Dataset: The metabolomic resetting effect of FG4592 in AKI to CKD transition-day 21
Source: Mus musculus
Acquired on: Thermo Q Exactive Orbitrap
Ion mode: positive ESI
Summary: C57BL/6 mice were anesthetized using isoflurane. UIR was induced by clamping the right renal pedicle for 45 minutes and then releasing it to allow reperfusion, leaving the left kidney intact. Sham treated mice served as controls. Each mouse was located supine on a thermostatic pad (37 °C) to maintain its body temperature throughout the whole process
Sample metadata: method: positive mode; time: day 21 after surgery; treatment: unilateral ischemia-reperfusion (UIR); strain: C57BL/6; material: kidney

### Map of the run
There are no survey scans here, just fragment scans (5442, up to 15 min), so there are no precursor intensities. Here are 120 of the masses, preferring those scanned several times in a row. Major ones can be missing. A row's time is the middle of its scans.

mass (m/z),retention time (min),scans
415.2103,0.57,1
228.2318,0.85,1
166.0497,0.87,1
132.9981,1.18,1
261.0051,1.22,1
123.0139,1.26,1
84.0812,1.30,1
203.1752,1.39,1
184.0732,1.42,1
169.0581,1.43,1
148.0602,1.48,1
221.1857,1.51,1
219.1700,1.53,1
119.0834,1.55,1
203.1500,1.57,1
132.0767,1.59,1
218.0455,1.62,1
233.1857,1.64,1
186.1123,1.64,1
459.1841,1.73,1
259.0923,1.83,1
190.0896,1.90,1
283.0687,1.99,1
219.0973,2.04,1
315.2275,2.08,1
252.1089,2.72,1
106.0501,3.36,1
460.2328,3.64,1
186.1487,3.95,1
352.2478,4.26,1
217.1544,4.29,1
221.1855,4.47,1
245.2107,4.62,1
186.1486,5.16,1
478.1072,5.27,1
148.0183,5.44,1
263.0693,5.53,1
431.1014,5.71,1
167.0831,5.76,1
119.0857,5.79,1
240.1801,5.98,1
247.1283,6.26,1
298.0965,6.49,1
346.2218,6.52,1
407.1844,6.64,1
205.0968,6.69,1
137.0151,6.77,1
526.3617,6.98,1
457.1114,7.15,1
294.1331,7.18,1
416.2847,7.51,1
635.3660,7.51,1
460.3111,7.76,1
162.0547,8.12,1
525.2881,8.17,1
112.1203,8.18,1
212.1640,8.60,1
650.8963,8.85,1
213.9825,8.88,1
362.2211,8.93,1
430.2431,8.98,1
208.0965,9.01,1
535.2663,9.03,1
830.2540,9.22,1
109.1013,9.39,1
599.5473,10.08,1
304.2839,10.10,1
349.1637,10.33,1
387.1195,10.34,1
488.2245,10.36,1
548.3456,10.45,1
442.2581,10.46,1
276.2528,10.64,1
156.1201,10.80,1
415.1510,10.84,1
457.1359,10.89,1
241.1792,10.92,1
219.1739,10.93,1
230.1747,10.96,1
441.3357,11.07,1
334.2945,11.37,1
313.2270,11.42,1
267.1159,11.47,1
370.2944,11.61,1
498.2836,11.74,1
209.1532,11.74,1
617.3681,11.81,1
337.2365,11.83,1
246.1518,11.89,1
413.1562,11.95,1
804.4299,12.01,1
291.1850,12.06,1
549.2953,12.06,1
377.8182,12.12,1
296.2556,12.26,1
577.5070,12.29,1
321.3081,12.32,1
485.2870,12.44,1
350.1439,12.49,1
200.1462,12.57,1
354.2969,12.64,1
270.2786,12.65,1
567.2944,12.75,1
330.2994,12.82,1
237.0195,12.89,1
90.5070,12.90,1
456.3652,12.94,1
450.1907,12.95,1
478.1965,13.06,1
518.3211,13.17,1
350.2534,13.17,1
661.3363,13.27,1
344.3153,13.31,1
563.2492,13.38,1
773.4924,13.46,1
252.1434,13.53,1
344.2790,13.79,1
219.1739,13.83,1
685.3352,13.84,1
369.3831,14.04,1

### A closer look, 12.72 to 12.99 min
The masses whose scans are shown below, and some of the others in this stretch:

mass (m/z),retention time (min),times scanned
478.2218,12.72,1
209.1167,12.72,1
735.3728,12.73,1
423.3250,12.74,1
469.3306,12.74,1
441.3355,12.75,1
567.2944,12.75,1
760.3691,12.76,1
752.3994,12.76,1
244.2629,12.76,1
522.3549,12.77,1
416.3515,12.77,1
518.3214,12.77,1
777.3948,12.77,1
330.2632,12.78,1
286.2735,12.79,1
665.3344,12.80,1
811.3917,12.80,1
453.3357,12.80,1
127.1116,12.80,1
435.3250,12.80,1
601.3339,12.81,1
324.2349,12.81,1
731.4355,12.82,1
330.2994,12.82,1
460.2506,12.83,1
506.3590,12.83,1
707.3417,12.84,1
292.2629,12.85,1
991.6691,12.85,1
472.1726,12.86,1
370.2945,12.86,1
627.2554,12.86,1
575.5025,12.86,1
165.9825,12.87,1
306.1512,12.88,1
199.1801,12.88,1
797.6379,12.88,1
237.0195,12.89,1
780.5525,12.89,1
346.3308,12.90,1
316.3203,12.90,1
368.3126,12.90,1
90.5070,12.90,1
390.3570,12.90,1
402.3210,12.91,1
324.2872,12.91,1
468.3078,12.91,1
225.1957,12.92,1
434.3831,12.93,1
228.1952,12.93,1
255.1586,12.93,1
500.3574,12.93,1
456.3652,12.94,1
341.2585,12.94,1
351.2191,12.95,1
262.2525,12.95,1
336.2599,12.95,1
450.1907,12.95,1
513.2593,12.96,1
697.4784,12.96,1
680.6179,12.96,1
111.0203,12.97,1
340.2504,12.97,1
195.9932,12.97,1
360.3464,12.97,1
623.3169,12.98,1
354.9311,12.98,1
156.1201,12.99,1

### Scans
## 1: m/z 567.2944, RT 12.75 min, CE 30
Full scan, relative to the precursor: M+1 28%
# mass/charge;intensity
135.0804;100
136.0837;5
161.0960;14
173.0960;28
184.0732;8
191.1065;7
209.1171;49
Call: Low-mass fragments fit 161.0960 C11H13O+, 135.0804 C9H11O+.

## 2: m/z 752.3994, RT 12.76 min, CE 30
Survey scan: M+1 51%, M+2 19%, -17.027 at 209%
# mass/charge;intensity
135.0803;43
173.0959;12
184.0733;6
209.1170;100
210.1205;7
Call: Likely formula C42H54O11 ([M+NH4]+, ion C42H58NO11+). Class: Benzene and substituted derivatives.
Fragment ions:
- 135.0803 C9H11O+
- 173.0959 C12H13O+
- 209.1170 C12H17O3+
Chance of each structure for C42H54O11 [M+NH4]+:
- CC(C)(c1ccc(OCC(O)CO)cc1)c1ccc(OCC(O)COCC(O)COc2ccc(C(C)(C)c3ccc(OCC(O)CO)cc3)cc2)cc1 (in silico) 0.15
- CC(C)(c1ccc(OCC(O)CO)cc1)c1ccc(OCC(O)COC(CO)COc2ccc(C(C)(C)c3ccc(OCC(O)CO)cc3)cc2)cc1 0.07
- not listed 0.78

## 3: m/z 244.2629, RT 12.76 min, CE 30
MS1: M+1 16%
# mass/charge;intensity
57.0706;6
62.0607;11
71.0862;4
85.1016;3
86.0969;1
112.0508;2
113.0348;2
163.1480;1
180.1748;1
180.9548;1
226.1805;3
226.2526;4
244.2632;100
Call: Likely formula C15H33NO ([M+H]+, ion C15H34NO+).
Fragment ions:
- 57.0706 C4H9+
- 62.0607 C2H8NO+
- 71.0862 C5H11+
- 85.1016 C6H13+
- 86.0969 C5H12N+
- 226.2526 C15H32N+ (H2O lost)
- 244.2632 C15H34NO+ precursor
Chance of each structure for C15H33NO [M+H]+:
- 2-(tridecan-2-ylamino)ethanol, CCCCCCCCCCCC(C)NCCO 0.15
- not listed 0.85

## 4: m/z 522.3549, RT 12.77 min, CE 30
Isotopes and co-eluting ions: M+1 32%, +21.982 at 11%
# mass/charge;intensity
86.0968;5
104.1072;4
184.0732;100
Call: LPC 18:1, C26H52NO7P, [M+H]+; lysophosphatidylcholine by its class-specific fragments.
Fragment ions:
- 86.0968 C5H12N+
- 104.1072 C5H14NO+
- 184.0732 C5H15NO4P+

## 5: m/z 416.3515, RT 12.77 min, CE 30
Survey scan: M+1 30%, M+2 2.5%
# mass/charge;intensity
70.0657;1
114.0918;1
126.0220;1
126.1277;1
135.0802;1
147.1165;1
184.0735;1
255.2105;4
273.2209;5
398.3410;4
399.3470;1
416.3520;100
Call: [M+H]+ of C27H45NO2, probably Tomatidine, CC1CCC2(NC1)OC1CC3C4CCC5CC(O)CCC5(C)C4CCC3(C)C1C2C. Class: Steroids and steroid derivatives.
Fragment ions:
- 70.0657 C4H8N+
- 114.0918 C6H12NO+
- 126.1277 C8H16N+
- 135.0802 C9H11O+
- 147.1165 C11H15+
- 255.2105 C19H27+
- 273.2209 C19H29O+
- 416.3520 C27H46NO2+ precursor
Chance of each structure for C27H45NO2 [M+H]+:
- Tomatidine, CC1CCC2(NC1)OC1CC3C4CCC5CC(O)CCC5(C)C4CCC3(C)C1C2C 0.86
- not listed 0.14

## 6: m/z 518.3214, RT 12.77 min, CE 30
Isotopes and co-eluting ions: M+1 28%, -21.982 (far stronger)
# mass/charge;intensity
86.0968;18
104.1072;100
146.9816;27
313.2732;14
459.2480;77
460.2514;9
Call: Lipid LPC 16:0 (C24H50NO7P, [M+Na]+), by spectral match. Compound class: lysophosphatidylcholine.
Fragment ions:
- 86.0968 C5H12N+
- 104.1072 C5H14NO+
- 146.9816 C2H5NaO4P+
- 459.2480 C21H41NaO7P+ (C3H9N lost)

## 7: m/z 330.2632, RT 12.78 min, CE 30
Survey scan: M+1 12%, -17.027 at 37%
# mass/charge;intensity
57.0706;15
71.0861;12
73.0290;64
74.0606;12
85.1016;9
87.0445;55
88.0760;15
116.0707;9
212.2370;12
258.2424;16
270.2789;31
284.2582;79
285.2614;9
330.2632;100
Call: Likely formula C18H35NO4 ([M+H]+, ion C18H36NO4+).
Fragment ions:
- 57.0706 C4H9+
- 71.0861 C5H11+
- 73.0290 C3H5O2+
- 74.0606 C3H8NO+
- 85.1016 C6H13+
- 87.0445 C4H7O2+
- 88.0760 C4H10NO+
- 116.0707 C5H10NO2+
- 212.2370 C14H30N+
- 258.2424 C15H32NO2+ (C3H4O2 lost)
- 284.2582 C17H34NO2+ (CH2O2 lost)
- 330.2632 C18H36NO4+ precursor

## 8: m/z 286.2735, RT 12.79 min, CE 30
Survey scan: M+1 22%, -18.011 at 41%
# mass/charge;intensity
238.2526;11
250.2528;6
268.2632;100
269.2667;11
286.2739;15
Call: Likely formula C17H35NO2 ([M+H]+, ion C17H36NO2+). Class: Organooxygen compounds.
Fragment ions:
- 238.2526 C16H32N+ (CH4O2 lost)
- 250.2528 C17H32N+ (2 H2O lost)
- 268.2632 C17H34NO+ (H2O lost)
- 286.2739 C17H36NO2+ precursor

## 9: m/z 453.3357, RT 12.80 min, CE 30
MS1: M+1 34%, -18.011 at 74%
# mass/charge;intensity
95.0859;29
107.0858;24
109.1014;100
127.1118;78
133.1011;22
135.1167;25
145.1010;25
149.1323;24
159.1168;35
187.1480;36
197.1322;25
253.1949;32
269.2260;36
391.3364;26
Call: The ion is C30H45O3+.
Fragment ions:
- 95.0859 C7H11+
- 107.0858 C8H11+
- 109.1014 C8H13+
- 127.1118 C8H15O+
- 133.1011 C10H13+
- 135.1167 C10H15+
- 145.1010 C11H13+
- 149.1323 C11H17+
- 159.1168 C12H15+
- 187.1480 C14H19+
- 197.1322 C15H17+
- 253.1949 C19H25+
- 269.2260 C20H29+
- 391.3364 C29H43+ (CH2O3 lost)

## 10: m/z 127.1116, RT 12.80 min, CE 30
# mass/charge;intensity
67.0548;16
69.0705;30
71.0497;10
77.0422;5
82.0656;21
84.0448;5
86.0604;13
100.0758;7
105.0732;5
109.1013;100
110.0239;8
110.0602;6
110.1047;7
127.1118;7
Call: The ion is C8H15O+. Possibly formed in the source.
Fragment ions:
- 67.0548 C5H7+ (C3H8O lost)
- 69.0705 C5H9+ (C3H6O lost)
- 71.0497 C4H7O+ (C4H8 lost)
- 109.1013 C8H13+ (H2O lost)
- 127.1118 C8H15O+ precursor

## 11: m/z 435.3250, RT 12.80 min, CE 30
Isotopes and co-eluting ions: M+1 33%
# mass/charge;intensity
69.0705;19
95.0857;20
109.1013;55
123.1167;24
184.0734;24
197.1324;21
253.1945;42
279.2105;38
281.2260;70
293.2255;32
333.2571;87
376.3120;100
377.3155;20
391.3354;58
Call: Tentative composition C30H43O2+.

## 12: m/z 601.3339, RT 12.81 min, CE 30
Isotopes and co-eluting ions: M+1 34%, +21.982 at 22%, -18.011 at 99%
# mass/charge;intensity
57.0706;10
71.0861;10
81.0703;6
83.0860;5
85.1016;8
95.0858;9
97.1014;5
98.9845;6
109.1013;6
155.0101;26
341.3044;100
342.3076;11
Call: The ion is C27H54O12P+.

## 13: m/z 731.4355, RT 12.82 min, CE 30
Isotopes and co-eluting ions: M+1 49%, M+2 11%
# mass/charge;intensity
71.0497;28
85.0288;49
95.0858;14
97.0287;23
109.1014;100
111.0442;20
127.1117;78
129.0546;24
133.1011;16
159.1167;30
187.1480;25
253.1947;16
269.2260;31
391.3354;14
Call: Tentative composition C41H63O11+.
Fragment ions:
- 71.0497 C4H7O+
- 85.0288 C4H5O2+
- 95.0858 C7H11+
- 97.0287 C5H5O2+
- 109.1014 C8H13+
- 111.0442 C6H7O2+
- 127.1117 C8H15O+
- 129.0546 C6H9O3+
- 133.1011 C10H13+
- 159.1167 C12H15+
- 187.1480 C14H19+
- 253.1947 C19H25+
- 269.2260 C20H29+

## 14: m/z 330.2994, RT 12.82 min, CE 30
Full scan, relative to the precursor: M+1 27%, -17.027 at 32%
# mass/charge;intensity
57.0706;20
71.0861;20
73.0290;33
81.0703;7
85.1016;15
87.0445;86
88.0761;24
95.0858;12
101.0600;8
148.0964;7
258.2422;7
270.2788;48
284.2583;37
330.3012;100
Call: The ion is C19H40NO3+.
Fragment ions:
- 57.0706 C4H9+
- 71.0861 C5H11+
- 73.0290 C3H5O2+
- 81.0703 C6H9+
- 85.1016 C6H13+
- 87.0445 C4H7O2+
- 88.0761 C4H10NO+
- 95.0858 C7H11+
- 101.0600 C5H9O2+
- 148.0964 C6H14NO3+
- 270.2788 C17H36NO+ (C2H4O2 lost)
- 284.2583 C17H34NO2+ (C2H6O lost)
- 330.3012 C19H40NO3+ precursor

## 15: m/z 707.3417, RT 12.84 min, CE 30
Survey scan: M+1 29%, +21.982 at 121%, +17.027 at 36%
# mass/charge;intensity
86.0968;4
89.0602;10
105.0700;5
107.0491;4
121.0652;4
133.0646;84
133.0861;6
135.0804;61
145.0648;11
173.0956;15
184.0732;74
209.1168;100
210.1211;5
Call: Low-mass fragments fit 135.0804 C9H11O+, 133.0861 C6H13O3+, 133.0646 C9H9O+, 105.0700 C8H9+, 89.0602 C4H9O2+.

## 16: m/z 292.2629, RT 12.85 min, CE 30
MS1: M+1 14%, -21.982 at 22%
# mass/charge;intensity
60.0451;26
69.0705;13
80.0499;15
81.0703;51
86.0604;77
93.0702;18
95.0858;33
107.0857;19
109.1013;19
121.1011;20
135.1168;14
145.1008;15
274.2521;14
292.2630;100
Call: The ion is C19H34NO+.
Fragment ions:
- 60.0451 C2H6NO+
- 69.0705 C5H9+
- 80.0499 C5H6N+
- 81.0703 C6H9+
- 86.0604 C4H8NO+
- 93.0702 C7H9+
- 95.0858 C7H11+
- 107.0857 C8H11+
- 109.1013 C8H13+
- 121.1011 C9H13+
- 135.1168 C10H15+
- 145.1008 C11H13+
- 292.2630 C19H34NO+ precursor

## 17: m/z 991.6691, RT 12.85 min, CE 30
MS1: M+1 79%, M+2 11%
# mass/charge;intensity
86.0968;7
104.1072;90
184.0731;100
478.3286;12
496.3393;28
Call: Appears at about the same time as scan 6, and the two masses fit one molecule, C24H50NO7P, as [M+Na]+ there and [2M+H]+ here. The ion is then C48H101N2O14P2+.
Fragment ions:
- 86.0968 C5H12N+
- 104.1072 C5H14NO+
- 184.0731 C5H15NO4P+
- 478.3286 C24H49NO6P+

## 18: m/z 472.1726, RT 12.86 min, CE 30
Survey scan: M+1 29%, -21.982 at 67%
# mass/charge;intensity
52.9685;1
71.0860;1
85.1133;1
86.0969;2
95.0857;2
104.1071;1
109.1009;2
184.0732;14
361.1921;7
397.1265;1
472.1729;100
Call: Low-mass fragments fit 109.1009 C8H13+, 104.1071 C5H14NO+, 95.0857 C7H11+, 86.0969 C5H12N+, 71.0860 C5H11+.

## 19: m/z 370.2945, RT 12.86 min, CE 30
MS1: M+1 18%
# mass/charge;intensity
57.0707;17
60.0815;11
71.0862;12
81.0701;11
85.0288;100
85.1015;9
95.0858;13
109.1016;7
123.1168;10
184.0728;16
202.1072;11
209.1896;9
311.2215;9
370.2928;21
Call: [M+H]+ of CAR 14:1, C21H39NO4 (rule-based lipid annotation).
Fragment ions:
- 57.0707 C4H9+
- 60.0815 C3H10N+
- 71.0862 C5H11+
- 81.0701 C6H9+
- 85.0288 C4H5O2+
- 85.1015 C6H13+
- 95.0858 C7H11+
- 109.1016 C8H13+
- 123.1168 C9H15+
- 202.1072 C9H16NO4+
- 209.1896 C14H25O+
- 311.2215 C18H31O4+ (C3H9N lost)
- 370.2928 C21H40NO4+ precursor

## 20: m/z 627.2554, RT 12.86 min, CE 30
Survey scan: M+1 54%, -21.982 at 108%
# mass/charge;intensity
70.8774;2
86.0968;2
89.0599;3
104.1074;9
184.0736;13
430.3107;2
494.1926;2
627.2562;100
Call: Low-mass fragments fit 104.1074 C5H14NO+, 89.0599 C4H9O2+, 86.0968 C5H12N+. Possible markers: 104.1074 (choline), 89.0599 (polyethylene glycol unit).

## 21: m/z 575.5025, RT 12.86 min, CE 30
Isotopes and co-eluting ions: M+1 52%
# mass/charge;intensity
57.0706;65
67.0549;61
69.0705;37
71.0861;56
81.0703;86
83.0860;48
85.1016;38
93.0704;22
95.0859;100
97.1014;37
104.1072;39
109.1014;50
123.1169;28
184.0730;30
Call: Low-mass fragments fit 123.1169 C9H15+, 109.1014 C8H13+, 104.1072 C5H14NO+, 97.1014 C7H13+, 95.0859 C7H11+, 93.0704 C7H9+, 85.1016 C6H13+, 83.0860 C6H11+, 81.0703 C6H9+, 71.0861 C5H11+, 69.0705 C5H9+, 67.0549 C5H7+. Possible markers: 104.1072 (choline).

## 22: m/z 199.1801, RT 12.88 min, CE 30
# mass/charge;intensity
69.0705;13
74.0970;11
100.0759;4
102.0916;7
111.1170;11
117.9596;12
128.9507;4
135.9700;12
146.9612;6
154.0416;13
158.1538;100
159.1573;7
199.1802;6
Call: The ion is C11H23N2O+.
Fragment ions:
- 69.0705 C5H9+
- 74.0970 C4H12N+
- 100.0759 C5H10NO+ (C6H13N lost)
- 102.0916 C5H12NO+ (C6H11N lost)
- 111.1170 C8H15+ (C3H8N2O lost)
- 158.1538 C9H20NO+ (C2H3N lost)
- 199.1802 C11H23N2O+ precursor

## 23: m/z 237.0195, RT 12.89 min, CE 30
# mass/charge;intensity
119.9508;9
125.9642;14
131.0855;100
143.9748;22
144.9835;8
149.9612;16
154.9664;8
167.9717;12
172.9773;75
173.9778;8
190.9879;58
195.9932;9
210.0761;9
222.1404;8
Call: Reads as inorganic or metal-containing ion. The spectrum may be mixed.

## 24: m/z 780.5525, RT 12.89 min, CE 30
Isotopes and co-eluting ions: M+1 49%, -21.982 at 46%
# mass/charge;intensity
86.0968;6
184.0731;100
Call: Tentative composition C42H80NNaO8P+. This ion alone may not settle the call.
Fragment ions:
- 86.0968 C5H12N+

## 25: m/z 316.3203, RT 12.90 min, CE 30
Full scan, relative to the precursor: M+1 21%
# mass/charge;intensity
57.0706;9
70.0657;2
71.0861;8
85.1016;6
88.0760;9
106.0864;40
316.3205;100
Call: The ion is C19H42NO2+.
Fragment ions:
- 57.0706 C4H9+
- 71.0861 C5H11+
- 85.1016 C6H13+
- 316.3205 C19H42NO2+ precursor

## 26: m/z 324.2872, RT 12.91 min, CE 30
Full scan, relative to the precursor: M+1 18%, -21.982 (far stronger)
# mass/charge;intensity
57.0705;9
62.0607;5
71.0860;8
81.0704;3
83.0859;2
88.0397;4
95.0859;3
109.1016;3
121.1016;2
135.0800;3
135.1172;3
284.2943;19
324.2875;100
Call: The ion is C18H39NNaO2+. This ion alone may not settle the call.
Fragment ions:
- 57.0705 C4H9+
- 62.0607 C2H8NO+
- 71.0860 C5H11+
- 81.0704 C6H9+
- 83.0859 C6H11+
- 95.0859 C7H11+
- 109.1016 C8H13+
- 121.1016 C9H13+
- 135.1172 C10H15+
- 324.2875 C18H39NNaO2+ precursor

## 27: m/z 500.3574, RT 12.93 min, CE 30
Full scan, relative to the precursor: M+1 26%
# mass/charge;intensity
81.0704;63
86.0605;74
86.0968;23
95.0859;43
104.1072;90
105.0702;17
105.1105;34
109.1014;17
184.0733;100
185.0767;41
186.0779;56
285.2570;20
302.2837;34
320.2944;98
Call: Precursor loses C6H12O6 to 320.2944. Low-mass fragments fit 109.1014 C8H13+, 105.0702 C8H9+, 104.1072 C5H14NO+, 95.0859 C7H11+, 86.0968 C5H12N+, 86.0605 C4H8NO+, 81.0704 C6H9+. Possible markers: 104.1072 (choline).

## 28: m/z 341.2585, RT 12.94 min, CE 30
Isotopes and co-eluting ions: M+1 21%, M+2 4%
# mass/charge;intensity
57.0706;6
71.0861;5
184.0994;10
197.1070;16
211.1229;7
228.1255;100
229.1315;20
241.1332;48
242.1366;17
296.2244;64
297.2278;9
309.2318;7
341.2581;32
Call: Likely formula C22H32N2O ([M+H]+, ion C22H33N2O+).
Fragment ions:
- 57.0706 C4H9+
- 71.0861 C5H11+
- 184.0994 C12H12N2+•
- 197.1070 C13H13N2+
- 211.1229 C14H15N2+
- 228.1255 C14H16N2O+•
- 241.1332 C15H17N2O+
- 296.2244 C20H28N2+•
- 341.2581 C22H33N2O+ precursor

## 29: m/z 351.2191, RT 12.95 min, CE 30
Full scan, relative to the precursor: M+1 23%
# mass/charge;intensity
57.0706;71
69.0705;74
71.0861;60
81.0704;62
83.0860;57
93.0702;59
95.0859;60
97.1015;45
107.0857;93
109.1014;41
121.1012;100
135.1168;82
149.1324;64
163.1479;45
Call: Low-mass fragments fit 163.1479 C12H19+, 149.1324 C11H17+, 135.1168 C10H15+, 121.1012 C9H13+, 109.1014 C8H13+, 107.0857 C8H11+, 97.1015 C7H13+, 95.0859 C7H11+, 93.0702 C7H9+, 83.0860 C6H11+, 81.0704 C6H9+, 71.0861 C5H11+, 69.0705 C5H9+. Ranked ion formulas (unconfirmed): C20H32ClN2O+ 0.18; C17H35O5S+ 0.10.

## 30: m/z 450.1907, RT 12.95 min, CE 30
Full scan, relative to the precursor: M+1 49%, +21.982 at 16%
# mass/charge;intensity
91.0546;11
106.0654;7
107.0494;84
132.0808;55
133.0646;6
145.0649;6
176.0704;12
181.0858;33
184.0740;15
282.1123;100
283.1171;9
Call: Tentative composition C26H28NO6+.
Fragment ions:
- 91.0546 C7H7+
- 106.0654 C7H8N+
- 107.0494 C7H7O+
- 132.0808 C9H10N+
- 133.0646 C9H9O+
- 145.0649 C10H9O+
- 176.0704 C10H10NO2+
- 181.0858 C10H13O3+
- 282.1123 C17H16NO3+

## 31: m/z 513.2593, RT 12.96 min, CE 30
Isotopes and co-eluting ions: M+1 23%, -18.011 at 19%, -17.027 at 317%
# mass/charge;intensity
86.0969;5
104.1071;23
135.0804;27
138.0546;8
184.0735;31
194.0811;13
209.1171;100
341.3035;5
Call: Low-mass fragments fit 135.0804 C9H11O+, 104.1071 C5H14NO+, 86.0969 C5H12N+. Possible markers: 104.1071 (choline).

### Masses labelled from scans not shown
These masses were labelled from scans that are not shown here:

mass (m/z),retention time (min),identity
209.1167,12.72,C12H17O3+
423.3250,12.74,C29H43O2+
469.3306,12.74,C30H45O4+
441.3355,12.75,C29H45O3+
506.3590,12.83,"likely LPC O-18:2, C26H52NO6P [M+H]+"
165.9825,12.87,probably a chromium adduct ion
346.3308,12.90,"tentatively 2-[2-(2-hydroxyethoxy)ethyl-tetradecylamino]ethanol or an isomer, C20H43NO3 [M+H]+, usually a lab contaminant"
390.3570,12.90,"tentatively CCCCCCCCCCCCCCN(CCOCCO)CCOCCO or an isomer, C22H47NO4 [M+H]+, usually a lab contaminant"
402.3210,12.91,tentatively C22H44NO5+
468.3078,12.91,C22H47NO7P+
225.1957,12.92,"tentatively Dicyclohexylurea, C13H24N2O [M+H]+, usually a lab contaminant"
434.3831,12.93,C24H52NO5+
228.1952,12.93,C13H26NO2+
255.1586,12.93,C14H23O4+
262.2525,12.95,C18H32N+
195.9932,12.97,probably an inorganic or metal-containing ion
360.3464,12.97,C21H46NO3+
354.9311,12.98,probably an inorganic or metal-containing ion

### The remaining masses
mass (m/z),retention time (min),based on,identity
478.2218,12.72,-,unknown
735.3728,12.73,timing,probably [M+H]+ of the molecule that gives 752.3994 (C42H54O11)
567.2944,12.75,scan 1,unknown
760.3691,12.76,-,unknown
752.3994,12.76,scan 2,probably C42H54O11 [M+NH4]+
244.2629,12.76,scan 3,probably C15H33NO [M+H]+
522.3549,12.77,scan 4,"LPC 18:1, C26H52NO7P [M+H]+"
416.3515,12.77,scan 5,"likely Tomatidine, C27H45NO2 [M+H]+"
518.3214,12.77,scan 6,"putatively LPC 16:0, C24H50NO7P [M+Na]+"
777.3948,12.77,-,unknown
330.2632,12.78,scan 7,probably C18H35NO4 [M+H]+
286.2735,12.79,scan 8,probably C17H35NO2 [M+H]+
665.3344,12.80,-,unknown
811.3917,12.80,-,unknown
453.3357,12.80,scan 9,C30H45O3+
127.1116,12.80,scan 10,C8H15O+
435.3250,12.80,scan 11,tentatively C30H43O2+
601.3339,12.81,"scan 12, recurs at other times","probably C27H54O12P+ (perhaps background, or a peak's tail)"
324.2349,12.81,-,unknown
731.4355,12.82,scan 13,tentatively C41H63O11+
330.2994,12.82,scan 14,C19H40NO3+
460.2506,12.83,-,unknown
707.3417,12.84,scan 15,unknown
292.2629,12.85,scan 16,C19H34NO+
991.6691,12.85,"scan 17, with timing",probably [2M+H]+ of the molecule that gives 518.3214 (putatively LPC 16:0)
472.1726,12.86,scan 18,unknown
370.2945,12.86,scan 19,"CAR 14:1, C21H39NO4 [M+H]+"
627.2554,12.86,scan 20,unknown
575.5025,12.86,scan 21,unknown
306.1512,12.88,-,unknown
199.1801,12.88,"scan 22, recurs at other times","C11H23N2O+ (perhaps background, or a peak's tail)"
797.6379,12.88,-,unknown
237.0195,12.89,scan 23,probably an inorganic or metal-containing ion
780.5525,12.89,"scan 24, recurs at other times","tentatively C42H80NNaO8P+ (perhaps background, or a peak's tail)"
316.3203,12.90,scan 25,C19H42NO2+
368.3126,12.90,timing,"probably [M+Na]+ of the molecule that gives 346.3308 (C20H43NO3), usually a lab contaminant"
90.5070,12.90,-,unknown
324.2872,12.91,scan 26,probably C18H39NNaO2+
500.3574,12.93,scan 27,unknown
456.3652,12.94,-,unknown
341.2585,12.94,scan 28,probably C22H32N2O [M+H]+
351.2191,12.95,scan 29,unknown
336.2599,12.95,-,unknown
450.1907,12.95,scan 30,tentatively C26H28NO6+
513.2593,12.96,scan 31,unknown
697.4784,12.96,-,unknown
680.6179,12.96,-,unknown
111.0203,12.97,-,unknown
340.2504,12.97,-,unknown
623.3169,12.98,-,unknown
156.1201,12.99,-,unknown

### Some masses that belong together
- At 12.76 min, 2 masses probably come from one molecule, C42H54O11: 752.3994 [M+NH4]+ and 735.3728 [M+H]+.
- At 12.77 min, 2 masses probably come from one molecule, putatively LPC 16:0 (C24H50NO7P): 518.3214 [M+Na]+ and 991.6691 [2M+H]+.
- At 12.90 min, 2 masses probably come from one molecule, tentatively 2-[2-(2-hydroxyethoxy)ethyl-tetradecylamino]ethanol or an isomer (C20H43NO3), usually a lab contaminant: 346.3308 [M+H]+ and 368.3126 [M+Na]+.